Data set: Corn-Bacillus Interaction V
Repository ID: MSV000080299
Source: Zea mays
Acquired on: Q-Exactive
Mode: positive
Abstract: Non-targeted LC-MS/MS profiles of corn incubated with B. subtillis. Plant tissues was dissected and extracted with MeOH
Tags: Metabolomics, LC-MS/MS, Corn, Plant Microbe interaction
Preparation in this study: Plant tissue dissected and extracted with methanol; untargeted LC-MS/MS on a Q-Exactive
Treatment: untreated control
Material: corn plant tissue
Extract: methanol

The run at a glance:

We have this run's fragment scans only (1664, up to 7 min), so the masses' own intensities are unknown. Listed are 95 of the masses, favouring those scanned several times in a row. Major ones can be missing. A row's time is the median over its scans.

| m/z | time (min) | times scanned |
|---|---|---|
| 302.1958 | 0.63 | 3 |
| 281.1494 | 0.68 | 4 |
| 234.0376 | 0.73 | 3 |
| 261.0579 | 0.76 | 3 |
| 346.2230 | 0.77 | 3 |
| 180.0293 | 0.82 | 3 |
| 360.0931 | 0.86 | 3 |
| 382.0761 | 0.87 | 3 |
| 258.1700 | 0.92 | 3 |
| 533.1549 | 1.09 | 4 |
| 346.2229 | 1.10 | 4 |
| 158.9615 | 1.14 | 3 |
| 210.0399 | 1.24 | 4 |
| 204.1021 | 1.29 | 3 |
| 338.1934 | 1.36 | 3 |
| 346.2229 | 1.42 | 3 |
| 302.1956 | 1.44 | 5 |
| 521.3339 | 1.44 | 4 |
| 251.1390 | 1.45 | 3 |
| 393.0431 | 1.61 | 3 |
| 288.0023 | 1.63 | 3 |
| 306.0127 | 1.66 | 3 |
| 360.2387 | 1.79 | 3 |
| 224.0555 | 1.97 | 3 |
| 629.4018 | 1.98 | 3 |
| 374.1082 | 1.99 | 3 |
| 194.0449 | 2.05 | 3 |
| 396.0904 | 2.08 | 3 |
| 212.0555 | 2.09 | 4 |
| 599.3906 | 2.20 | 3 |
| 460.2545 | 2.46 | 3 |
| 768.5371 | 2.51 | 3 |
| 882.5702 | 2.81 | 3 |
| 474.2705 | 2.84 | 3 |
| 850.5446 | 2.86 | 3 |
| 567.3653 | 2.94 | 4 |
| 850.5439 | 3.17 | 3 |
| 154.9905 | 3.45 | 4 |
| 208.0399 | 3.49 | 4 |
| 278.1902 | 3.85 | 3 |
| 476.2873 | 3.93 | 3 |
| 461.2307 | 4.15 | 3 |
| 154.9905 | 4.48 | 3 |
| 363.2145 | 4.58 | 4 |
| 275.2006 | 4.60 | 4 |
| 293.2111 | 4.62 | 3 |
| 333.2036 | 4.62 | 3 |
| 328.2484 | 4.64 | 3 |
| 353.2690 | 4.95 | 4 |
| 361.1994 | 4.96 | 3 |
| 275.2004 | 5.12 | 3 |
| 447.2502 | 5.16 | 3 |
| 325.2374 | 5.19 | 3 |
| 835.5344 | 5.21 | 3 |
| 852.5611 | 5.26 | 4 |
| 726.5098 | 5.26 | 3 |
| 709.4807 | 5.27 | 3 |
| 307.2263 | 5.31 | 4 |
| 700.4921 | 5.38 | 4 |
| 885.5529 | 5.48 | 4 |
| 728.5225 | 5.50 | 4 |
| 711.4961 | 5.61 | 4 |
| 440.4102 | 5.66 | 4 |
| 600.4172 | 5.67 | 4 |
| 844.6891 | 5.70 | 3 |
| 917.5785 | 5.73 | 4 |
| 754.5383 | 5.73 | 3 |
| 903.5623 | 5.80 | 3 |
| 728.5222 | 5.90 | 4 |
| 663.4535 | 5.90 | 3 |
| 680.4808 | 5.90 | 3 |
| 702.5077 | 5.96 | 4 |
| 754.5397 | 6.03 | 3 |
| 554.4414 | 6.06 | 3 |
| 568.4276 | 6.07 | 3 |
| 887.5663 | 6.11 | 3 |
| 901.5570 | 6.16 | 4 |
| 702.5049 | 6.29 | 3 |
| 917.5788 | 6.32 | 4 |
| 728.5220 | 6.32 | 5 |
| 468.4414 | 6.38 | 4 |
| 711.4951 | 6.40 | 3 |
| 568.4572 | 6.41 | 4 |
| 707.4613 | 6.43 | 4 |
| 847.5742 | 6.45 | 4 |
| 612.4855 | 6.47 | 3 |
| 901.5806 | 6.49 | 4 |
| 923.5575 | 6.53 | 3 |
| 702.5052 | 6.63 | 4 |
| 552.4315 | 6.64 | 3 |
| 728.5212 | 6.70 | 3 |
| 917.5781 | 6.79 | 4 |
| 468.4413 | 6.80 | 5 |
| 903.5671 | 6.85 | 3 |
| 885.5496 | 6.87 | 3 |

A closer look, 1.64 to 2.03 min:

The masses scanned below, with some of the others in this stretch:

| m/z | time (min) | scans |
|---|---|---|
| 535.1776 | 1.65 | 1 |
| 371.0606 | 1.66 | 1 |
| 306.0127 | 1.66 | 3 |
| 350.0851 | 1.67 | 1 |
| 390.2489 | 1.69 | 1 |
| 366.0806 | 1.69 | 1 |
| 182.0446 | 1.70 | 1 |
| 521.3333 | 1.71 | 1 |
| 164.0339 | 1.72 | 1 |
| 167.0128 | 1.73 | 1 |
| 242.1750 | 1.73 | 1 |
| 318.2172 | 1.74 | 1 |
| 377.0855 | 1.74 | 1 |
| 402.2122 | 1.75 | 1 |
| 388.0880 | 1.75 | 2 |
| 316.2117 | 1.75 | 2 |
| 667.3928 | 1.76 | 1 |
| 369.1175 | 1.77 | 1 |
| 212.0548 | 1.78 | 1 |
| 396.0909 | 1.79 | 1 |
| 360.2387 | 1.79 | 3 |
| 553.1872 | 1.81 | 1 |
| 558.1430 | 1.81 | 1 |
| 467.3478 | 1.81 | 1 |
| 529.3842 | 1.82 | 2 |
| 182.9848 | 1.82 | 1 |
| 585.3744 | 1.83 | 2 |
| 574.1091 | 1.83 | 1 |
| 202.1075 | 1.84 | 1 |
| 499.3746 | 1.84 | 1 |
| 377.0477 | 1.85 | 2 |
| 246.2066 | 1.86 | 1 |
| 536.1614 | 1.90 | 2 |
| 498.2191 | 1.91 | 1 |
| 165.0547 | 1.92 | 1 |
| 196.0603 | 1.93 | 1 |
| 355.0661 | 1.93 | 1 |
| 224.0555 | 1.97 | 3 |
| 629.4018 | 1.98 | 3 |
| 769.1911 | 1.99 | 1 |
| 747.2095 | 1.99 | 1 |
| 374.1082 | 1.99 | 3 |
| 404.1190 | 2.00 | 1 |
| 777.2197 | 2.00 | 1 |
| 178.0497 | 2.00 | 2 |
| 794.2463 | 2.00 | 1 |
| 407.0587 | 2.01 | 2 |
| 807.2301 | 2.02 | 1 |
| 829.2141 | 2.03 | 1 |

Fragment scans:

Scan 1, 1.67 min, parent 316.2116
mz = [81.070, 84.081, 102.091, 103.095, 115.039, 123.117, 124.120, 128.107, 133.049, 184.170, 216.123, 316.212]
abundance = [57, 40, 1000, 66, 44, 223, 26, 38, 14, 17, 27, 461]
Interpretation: Ion C16H30NO5+, likely [M+H]+ of C16H29NO5; structure open. Class: Fatty Acyls.
Ranked candidates for C16H29NO5 [M+H]+: COC(=O)CCC(=O)OCCN1C(C)(C)CC(O)CC1(C)C, p=0.11; CC1(C)CC(OC(=O)CCCC(=O)O)CC(C)(C)N1CCO (in silico), p=0.03; COC(=O)CCC(=O)OC1CC(C)(C)N(CCO)C(C)(C)C1 (in silico), p=0.03; other, p=0.83
Fragment ions: 316.212 = C16H30NO5+ precursor; 115.039 = C5H7O3+; 102.091 = C5H12NO+; 84.081 = C5H10N+; 81.070 = C6H9+

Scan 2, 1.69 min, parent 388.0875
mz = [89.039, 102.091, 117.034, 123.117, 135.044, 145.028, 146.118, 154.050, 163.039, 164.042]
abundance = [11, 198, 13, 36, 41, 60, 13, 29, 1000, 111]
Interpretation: Ion C15H18NO11+, likely [M+NH4]+ of C15H14O11; structure open.
Ranked candidates for C15H14O11 [M+NH4]+: 2-O-Caffeoylhydroxycitric acid, O=C(O)CC(O)(C(=O)O)C(OC(=O)C=Cc1ccc(O)c(O)c1)C(=O)O, p=0.12; other, p=0.88
Fragment ions: 163.039 = C9H7O3+; 145.028 = C9H5O2+; 135.044 = C8H7O2+

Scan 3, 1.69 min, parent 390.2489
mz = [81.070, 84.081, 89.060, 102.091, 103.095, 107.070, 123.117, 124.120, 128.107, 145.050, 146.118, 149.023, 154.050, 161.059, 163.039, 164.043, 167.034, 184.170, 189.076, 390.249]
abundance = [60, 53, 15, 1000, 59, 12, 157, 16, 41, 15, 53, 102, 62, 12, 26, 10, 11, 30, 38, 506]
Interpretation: Tentative composition C19H36NO7+.
Fragment ions: 390.249 = C19H36NO7+ precursor; 154.050 = C7H8NO3+; 149.023 = C8H5O3+; 146.118 = C7H16NO2+; 128.107 = C7H14NO+; 102.091 = C5H12NO+; 84.081 = C5H10N+; 81.070 = C6H9+

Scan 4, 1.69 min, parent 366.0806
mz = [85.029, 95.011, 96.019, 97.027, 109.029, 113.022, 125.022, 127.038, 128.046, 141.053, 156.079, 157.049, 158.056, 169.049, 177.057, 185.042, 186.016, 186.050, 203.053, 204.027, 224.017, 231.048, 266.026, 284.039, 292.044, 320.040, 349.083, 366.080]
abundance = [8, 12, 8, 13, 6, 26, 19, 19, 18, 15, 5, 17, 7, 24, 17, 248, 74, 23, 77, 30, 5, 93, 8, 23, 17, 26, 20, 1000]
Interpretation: [M+Na]+ of C14H17NO9; a weak lead is DIBOA + O-Hex, O=C1C(OC2OC(CO)C(O)C(O)C2O)Oc2ccccc2N1O or something close to it.
Ranked candidates for C14H17NO9 [M+Na]+: DIBOA + O-Hex, O=C1C(OC2OC(CO)C(O)C(O)C2O)Oc2ccccc2N1O, p=0.27; O=C1C(O)Oc2ccccc2N1OC1OC(CO)C(O)C(O)C1O, p=0.05; O=C1C(OC2OC(CO)C(O)C(O)C2O)c2ccccc2ON1O, p=0.04; O=C1C(OC2C(CO)OC(O)C(O)C2O)Oc2ccccc2N1O, p=0.04; other, p=0.60
Fragment ions: 366.080 = C14H17NNaO9+ precursor; 231.048 = C7H12NaO7+; 204.027 = C8H7NNaO4+; 203.053 = C6H12NaO6+; 186.016 = C8H5NNaO3+; 185.042 = C6H10NaO5+; 169.049 = C8H9O4+; 157.049 = C7H9O4+; 141.053 = C5H10NaO3+; 127.038 = C6H7O3+; 125.022 = C6H5O3+; 97.027 = C3H6NaO2+; 95.011 = C3H4NaO2+

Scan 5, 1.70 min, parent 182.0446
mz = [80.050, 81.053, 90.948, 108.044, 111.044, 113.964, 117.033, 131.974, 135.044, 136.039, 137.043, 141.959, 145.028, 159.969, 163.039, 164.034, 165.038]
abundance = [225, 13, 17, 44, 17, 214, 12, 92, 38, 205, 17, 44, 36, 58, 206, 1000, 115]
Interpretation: Likely DIBOA, O=C1C(O)Oc2ccccc2N1O or a close isomer (C8H7NO4, [M+H]+).
Ranked candidates for C8H7NO4 [M+H]+: DIBOA, O=C1C(O)Oc2ccccc2N1O, p=0.37; O=C1Nc2ccc(O)cc2OC1O, p=0.04; other, p=0.59
Fragment ions: 164.034 = C8H6NO3+; 136.039 = C7H6NO2+; 108.044 = C6H6NO+; 80.050 = C5H6N+

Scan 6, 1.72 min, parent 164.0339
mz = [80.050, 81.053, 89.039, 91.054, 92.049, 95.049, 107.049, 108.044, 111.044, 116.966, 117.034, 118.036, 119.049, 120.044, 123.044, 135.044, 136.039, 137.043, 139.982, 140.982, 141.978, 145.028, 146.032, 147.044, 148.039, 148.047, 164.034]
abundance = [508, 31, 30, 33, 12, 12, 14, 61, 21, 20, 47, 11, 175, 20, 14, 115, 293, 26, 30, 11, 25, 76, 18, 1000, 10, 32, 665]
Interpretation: Appears at about the same time as scan 5, and the two masses fit one molecule, C8H7NO4, as [M+H]+ there and [M+H-H2O]+ here. So this ion is probably C8H6NO3+.

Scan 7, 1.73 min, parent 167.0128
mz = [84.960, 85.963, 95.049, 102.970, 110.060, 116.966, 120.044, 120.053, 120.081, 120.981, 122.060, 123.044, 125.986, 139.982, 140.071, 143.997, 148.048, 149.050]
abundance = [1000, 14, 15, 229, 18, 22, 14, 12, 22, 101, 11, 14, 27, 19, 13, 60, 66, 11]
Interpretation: Probably not a sample metabolite as such: calcium adduct ion, CaC5H7N2O2+.

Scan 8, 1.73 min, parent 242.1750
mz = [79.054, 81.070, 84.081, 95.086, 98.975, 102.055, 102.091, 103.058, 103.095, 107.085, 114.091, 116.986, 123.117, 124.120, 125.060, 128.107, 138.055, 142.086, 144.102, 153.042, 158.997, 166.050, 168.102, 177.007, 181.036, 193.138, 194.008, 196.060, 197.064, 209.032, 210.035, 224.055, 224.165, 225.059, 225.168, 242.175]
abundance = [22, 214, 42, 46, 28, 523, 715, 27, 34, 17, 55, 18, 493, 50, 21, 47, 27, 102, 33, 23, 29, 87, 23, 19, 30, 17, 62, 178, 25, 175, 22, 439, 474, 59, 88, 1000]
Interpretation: Ion C13H24NO3+, likely [M+H]+ of C13H23NO3; structure open.
Fragment ions: 242.175 = C13H24NO3+ precursor; 224.165 = C13H22NO2+; 144.102 = C7H14NO2+; 142.086 = C7H12NO2+; 128.107 = C7H14NO+; 114.091 = C6H12NO+; 102.091 = C5H12NO+; 102.055 = C4H8NO2+; 95.086 = C7H11+; 84.081 = C5H10N+; 81.070 = C6H9+

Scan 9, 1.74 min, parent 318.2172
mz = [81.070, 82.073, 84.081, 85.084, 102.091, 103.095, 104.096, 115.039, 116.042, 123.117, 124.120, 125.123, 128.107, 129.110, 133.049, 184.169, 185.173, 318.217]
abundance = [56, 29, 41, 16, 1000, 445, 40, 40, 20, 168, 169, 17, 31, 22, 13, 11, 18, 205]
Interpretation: Small ions: 81.070 C6H9+.

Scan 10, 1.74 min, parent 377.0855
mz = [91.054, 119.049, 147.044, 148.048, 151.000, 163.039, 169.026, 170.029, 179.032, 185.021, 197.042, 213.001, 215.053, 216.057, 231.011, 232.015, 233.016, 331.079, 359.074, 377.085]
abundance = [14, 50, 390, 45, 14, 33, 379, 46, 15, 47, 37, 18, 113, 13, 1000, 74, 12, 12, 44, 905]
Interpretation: [M+Na]+ of C16H18O9; best candidate, uncertain: Chlorogenic Acid, O=C(C=Cc1ccc(O)c(O)c1)OC1CC(O)(C(=O)O)CC(O)C1O. Class: Organooxygen compounds.
Ranked candidates for C16H18O9 [M+Na]+: Chlorogenic Acid, O=C(C=Cc1ccc(O)c(O)c1)OC1CC(O)(C(=O)O)CC(O)C1O, p=0.61; Cryptochlorogenic acid, O=C(C=Cc1ccc(O)c(O)c1)OC1C(O)CC(O)(C(=O)O)CC1O, p=0.09; 1-Caffeoylquinic acid, O=C(C=Cc1ccc(O)c(O)c1)OC1(C(=O)O)CC(O)C(O)C(O)C1, p=0.03; other, p=0.27
Fragment ions: 377.085 = C16H18NaO9+ precursor; 359.074 = C16H16NaO8+; 231.011 = C6H8NaO8+; 215.053 = C7H12NaO6+; 185.021 = C9H6NaO3+; 169.026 = C9H6NaO2+; 147.044 = C9H7O2+; 119.049 = C8H7O+

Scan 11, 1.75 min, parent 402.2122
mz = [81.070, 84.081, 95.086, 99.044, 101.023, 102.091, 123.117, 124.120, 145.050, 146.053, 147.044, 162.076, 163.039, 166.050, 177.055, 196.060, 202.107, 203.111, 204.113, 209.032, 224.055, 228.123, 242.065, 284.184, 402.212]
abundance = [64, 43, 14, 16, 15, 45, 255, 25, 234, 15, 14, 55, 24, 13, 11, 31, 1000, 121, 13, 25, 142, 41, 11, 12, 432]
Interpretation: Ion C19H32NO8+, likely [M+H]+ of C19H31NO8; structure open. Class: Carboxylic acids and derivatives.
Ranked candidates for C19H31NO8 [M+H]+: CC1(C)CC(OC(=O)CCC(=O)O)CC(C)(C)N1CCOC(=O)CCC(=O)O (in silico), p=0.22; other, p=0.78
Fragment ions: 402.212 = C19H32NO8+ precursor; 228.123 = C11H18NO4+; 202.107 = C9H16NO4+; 162.076 = C6H12NO4+; 145.050 = C6H9O4+; 102.091 = C5H12NO+; 84.081 = C5H10N+; 81.070 = C6H9+

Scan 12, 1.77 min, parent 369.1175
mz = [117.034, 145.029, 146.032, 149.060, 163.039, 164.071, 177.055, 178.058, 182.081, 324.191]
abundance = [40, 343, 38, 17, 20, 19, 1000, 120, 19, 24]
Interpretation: [M+H]+ of C17H20O9; best candidate, uncertain: 3-O-Feruloylquinic acid, COc1cc(C=CC(=O)OC2CC(O)(C(=O)O)CC(O)C2O)ccc1O. Class: Organooxygen compounds.
Ranked candidates for C17H20O9 [M+H]+: 3-O-Feruloylquinic acid, COc1cc(C=CC(=O)OC2CC(O)(C(=O)O)CC(O)C2O)ccc1O, p=0.68; COc1ccc(C=CC(=O)OC2CC(O)(C(=O)O)CC(O)C2O)cc1O, p=0.08; 4-Feruloylquinic acid, COc1cc(C=CC(=O)OC2C(O)CC(O)(C(=O)O)CC2O)ccc1O, p=0.04; other, p=0.20
Fragment ions: 177.055 = C10H9O3+; 145.029 = C9H5O2+

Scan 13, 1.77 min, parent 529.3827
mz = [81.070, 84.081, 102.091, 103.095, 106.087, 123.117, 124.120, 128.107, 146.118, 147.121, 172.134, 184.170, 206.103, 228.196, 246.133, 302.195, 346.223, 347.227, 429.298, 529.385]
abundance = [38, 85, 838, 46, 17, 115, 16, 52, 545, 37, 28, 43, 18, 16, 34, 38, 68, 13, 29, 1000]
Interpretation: Ion C28H53N2O7+, likely [M+H]+ of C28H52N2O7; structure open.
Fragment ions: 529.385 = C28H53N2O7+ precursor; 346.223 = C17H32NO6+; 302.195 = C15H28NO5+; 246.133 = C11H20NO5+; 184.170 = C11H22NO+; 146.118 = C7H16NO2+; 128.107 = C7H14NO+; 102.091 = C5H12NO+; 84.081 = C5H10N+; 81.070 = C6H9+

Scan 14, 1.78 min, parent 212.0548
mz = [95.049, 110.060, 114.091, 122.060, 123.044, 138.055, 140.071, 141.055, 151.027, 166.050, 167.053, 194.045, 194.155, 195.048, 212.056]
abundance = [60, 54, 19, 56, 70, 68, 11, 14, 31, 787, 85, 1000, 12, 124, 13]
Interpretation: Ion formula C9H10NO5+; adduct and structure open. Class: Benzoxazines.
Fragment ions: 212.056 = C9H10NO5+ precursor; 194.045 = C9H8NO4+; 166.050 = C8H8NO3+; 138.055 = C7H8NO2+; 123.044 = C7H7O2+; 122.060 = C7H8NO+; 110.060 = C6H8NO+; 95.049 = C6H7O+

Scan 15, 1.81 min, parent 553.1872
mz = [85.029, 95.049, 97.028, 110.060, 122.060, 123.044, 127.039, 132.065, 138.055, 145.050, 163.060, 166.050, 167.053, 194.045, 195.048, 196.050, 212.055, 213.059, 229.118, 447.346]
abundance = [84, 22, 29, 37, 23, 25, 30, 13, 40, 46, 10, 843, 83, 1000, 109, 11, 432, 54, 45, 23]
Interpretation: [M+NH4]+ of C21H29NO15; a weak lead is DIBOA dihexose, COc1ccc2c(c1)OC(OC1OC(CO)C(O)C(OC3OC(CO)C(O)C(O)C3O)C1O)C(=O)N2O or something close to it. Class: Benzoxazines.
Ranked candidates for C21H29NO15 [M+NH4]+: DIBOA dihexose, COc1ccc2c(c1)OC(OC1OC(CO)C(O)C(OC3OC(CO)C(O)C(O)C3O)C1O)C(=O)N2O, p=0.26; COc1ccc2c(c1)OC(OC1OC(CO)C(O)C(O)C1O)C(=O)N2OC1OC(CO)C(O)C(O)C1O, p=0.13; COc1ccc2c(c1)OC(OC1OC(COC3OC(CO)C(O)C(O)C3O)C(O)C(O)C1O)C(=O)N2O (in silico), p=0.05; COc1ccc2c(c1)OC(OC1OC(CO)C(OC3OC(CO)C(O)C(O)C3O)C(O)C1O)C(=O)N2O (in silico), p=0.03; DIMBOA + O-Hex-Hex, COc1ccc2c(c1)OC(OC1OC(CO)C(O)C(O)C1OC1OC(CO)C(O)C(O)C1O)C(=O)N2O (in silico), p=0.03; other, p=0.50
Fragment ions: 229.118 = C10H17N2O4+; 212.055 = C9H10NO5+; 194.045 = C9H8NO4+; 166.050 = C8H8NO3+; 145.050 = C6H9O4+; 85.029 = C4H5O2+

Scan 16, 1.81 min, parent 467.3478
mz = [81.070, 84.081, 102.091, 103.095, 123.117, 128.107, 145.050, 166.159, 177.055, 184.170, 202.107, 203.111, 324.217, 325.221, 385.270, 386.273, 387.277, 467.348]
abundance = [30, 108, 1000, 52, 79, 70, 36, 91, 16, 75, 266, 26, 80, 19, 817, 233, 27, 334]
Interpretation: Ion formula C26H47N2O5+; adduct and structure open. This ion alone may not settle the call.
Fragment ions: 467.348 = C26H47N2O5+ precursor; 385.270 = C20H37N2O5+; 324.217 = C18H30NO4+; 202.107 = C9H16NO4+; 184.170 = C11H22NO+; 166.159 = C11H20N+; 128.107 = C7H14NO+; 102.091 = C5H12NO+; 84.081 = C5H10N+

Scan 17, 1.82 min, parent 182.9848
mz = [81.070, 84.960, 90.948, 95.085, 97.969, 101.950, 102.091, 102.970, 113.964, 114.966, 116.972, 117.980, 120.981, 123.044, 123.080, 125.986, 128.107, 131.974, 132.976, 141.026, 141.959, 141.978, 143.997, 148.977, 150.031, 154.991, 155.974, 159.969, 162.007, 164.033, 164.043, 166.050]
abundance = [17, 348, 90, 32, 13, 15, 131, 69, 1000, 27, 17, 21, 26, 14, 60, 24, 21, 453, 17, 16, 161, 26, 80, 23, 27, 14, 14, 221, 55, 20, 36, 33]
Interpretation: Reads as inorganic or metal-containing ion.

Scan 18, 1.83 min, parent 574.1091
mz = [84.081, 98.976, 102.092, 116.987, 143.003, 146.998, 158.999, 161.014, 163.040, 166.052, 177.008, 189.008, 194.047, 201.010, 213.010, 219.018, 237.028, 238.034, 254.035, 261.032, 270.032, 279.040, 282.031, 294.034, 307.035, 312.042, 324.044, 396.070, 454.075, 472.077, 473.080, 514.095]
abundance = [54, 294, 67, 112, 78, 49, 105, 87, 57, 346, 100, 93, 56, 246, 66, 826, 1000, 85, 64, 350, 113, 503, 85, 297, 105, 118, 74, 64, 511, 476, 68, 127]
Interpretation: Small ions: 102.092 C5H12NO+, 84.081 C5H10N+.

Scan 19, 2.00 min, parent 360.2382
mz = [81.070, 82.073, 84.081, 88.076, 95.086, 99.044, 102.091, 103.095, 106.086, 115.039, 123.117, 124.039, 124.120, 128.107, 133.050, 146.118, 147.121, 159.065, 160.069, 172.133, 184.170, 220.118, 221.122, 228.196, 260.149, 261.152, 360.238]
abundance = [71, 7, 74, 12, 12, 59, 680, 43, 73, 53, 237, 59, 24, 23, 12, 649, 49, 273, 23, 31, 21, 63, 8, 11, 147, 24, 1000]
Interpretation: Ion C18H34NO6+, likely [M+H]+ of C18H33NO6; structure open.
Ranked candidates for C18H33NO6 [M+H]+: COC(=O)CCC(=O)OC1CC(C)(C)N(OCC(C)(C)O)C(C)(C)C1, p=0.04; CC(C)(O)CON1C(C)(C)CC(OC(=O)CCCC(=O)O)CC1(C)C, p=0.03; CC1(C)CC(O)CC(C)(C)N1CCOCCOC(=O)CCCC(=O)O (in silico), p=0.03; other, p=0.90
Fragment ions: 360.238 = C18H34NO6+ precursor; 260.149 = C12H22NO5+; 220.118 = C9H18NO5+; 172.133 = C9H18NO2+; 159.065 = C7H11O4+; 146.118 = C7H16NO2+; 124.039 = C6H6NO2+; 115.039 = C5H7O3+; 106.086 = C4H12NO2+; 102.091 = C5H12NO+; 99.044 = C5H7O2+; 84.081 = C5H10N+; 81.070 = C6H9+

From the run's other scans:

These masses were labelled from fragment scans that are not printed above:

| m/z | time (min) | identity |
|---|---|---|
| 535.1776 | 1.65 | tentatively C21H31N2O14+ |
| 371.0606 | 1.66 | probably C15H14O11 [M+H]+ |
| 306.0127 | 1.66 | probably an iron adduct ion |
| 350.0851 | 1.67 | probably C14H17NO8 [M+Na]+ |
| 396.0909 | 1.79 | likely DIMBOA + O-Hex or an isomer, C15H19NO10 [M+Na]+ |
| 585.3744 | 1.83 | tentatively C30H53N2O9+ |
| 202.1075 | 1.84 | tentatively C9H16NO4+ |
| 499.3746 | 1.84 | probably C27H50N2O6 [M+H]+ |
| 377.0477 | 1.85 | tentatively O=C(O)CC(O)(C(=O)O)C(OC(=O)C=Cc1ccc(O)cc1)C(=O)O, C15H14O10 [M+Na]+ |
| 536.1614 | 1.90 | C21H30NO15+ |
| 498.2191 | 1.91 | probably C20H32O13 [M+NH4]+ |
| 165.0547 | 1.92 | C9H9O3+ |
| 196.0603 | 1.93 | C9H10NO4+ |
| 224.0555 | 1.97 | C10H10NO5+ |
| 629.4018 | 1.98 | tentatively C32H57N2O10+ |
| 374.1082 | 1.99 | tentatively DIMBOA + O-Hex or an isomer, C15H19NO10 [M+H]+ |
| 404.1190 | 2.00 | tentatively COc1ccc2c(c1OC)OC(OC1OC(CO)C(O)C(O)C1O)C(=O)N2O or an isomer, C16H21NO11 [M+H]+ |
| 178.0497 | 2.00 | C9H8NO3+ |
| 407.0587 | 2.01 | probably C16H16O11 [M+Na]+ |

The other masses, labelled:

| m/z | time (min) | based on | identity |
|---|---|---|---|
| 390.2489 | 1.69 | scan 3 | tentatively C19H36NO7+ |
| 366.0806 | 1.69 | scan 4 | tentatively DIBOA + O-Hex or an isomer, C14H17NO9 [M+Na]+ |
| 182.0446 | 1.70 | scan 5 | likely DIBOA or an isomer, C8H7NO4 [M+H]+ |
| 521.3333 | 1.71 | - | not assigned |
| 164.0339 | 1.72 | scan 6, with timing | probably [M+H-H2O]+ of the molecule that gives 182.0446 (likely DIBOA or an isomer) |
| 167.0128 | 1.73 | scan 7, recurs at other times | probably a calcium adduct ion (perhaps background, or a peak's tail) |
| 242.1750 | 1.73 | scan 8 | probably C13H23NO3 [M+H]+ |
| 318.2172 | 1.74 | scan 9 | not assigned |
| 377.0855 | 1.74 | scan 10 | tentatively Chlorogenic Acid, C16H18O9 [M+Na]+ |
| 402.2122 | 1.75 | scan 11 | probably C19H31NO8 [M+H]+ |
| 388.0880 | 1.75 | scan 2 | probably C15H14O11 [M+NH4]+ |
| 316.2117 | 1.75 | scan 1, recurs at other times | probably C16H29NO5 [M+H]+ (perhaps background, or a peak's tail) |
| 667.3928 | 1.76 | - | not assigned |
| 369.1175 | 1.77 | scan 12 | tentatively 3-O-Feruloylquinic acid, C17H20O9 [M+H]+ |
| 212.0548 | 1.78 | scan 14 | C9H10NO5+ |
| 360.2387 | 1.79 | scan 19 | probably C18H33NO6 [M+H]+ |
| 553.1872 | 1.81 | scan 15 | tentatively DIBOA dihexose or an isomer, C21H29NO15 [M+NH4]+ |
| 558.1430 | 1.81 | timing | probably [M+Na]+ of the molecule that gives 553.1872 (tentatively DIBOA dihexose or an isomer) |
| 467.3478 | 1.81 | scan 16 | probably C26H47N2O5+ |
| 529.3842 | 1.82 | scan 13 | probably C28H52N2O7 [M+H]+ |
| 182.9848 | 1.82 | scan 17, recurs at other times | probably an inorganic or metal-containing ion (perhaps background, or a peak's tail) |
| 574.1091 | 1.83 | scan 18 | not assigned |
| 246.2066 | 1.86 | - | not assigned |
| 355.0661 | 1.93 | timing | probably [M+H]+ of the molecule that gives 377.0477 (C15H14O10) |
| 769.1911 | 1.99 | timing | probably [2M+Na]+ of the molecule that gives 374.1082 (tentatively DIMBOA + O-Hex or an isomer) |
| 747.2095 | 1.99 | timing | probably [2M+H]+ of the molecule that gives 374.1082 (tentatively DIMBOA + O-Hex or an isomer) |
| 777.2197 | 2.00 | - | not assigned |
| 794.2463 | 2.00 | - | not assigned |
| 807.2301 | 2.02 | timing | probably [2M+H]+ of the molecule that gives 404.1190 (C16H21NO11) |
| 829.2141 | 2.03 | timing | probably [2M+Na]+ of the molecule that gives 404.1190 (C16H21NO11) |

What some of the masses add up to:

- At 1.70 min, 2 masses probably come from one molecule, likely DIBOA or an isomer (C8H7NO4): 182.0446 [M+H]+ and 164.0339 [M+H-H2O]+.
- At 1.81 min, 2 masses probably come from one molecule, tentatively DIBOA dihexose or an isomer (C21H29NO15): 553.1872 [M+NH4]+ and 558.1430 [M+Na]+.
- At 1.85 min, 2 masses probably come from one molecule, tentatively O=C(O)CC(O)(C(=O)O)C(OC(=O)C=Cc1ccc(O)cc1)C(=O)O (C15H14O10): 377.0477 [M+Na]+ and 355.0661 [M+H]+.
- At 1.99 min, 3 masses probably come from one molecule, tentatively DIMBOA + O-Hex or an isomer (C15H19NO10): 374.1082 [M+H]+, 747.2095 [2M+H]+ and 769.1911 [2M+Na]+.
- At 2.00 min, 3 masses probably come from one molecule, tentatively COc1ccc2c(c1OC)OC(OC1OC(CO)C(O)C(O)C1O)C(=O)N2O or an isomer (C16H21NO11): 404.1190 [M+H]+, 807.2301 [2M+H]+ and 829.2141 [2M+Na]+.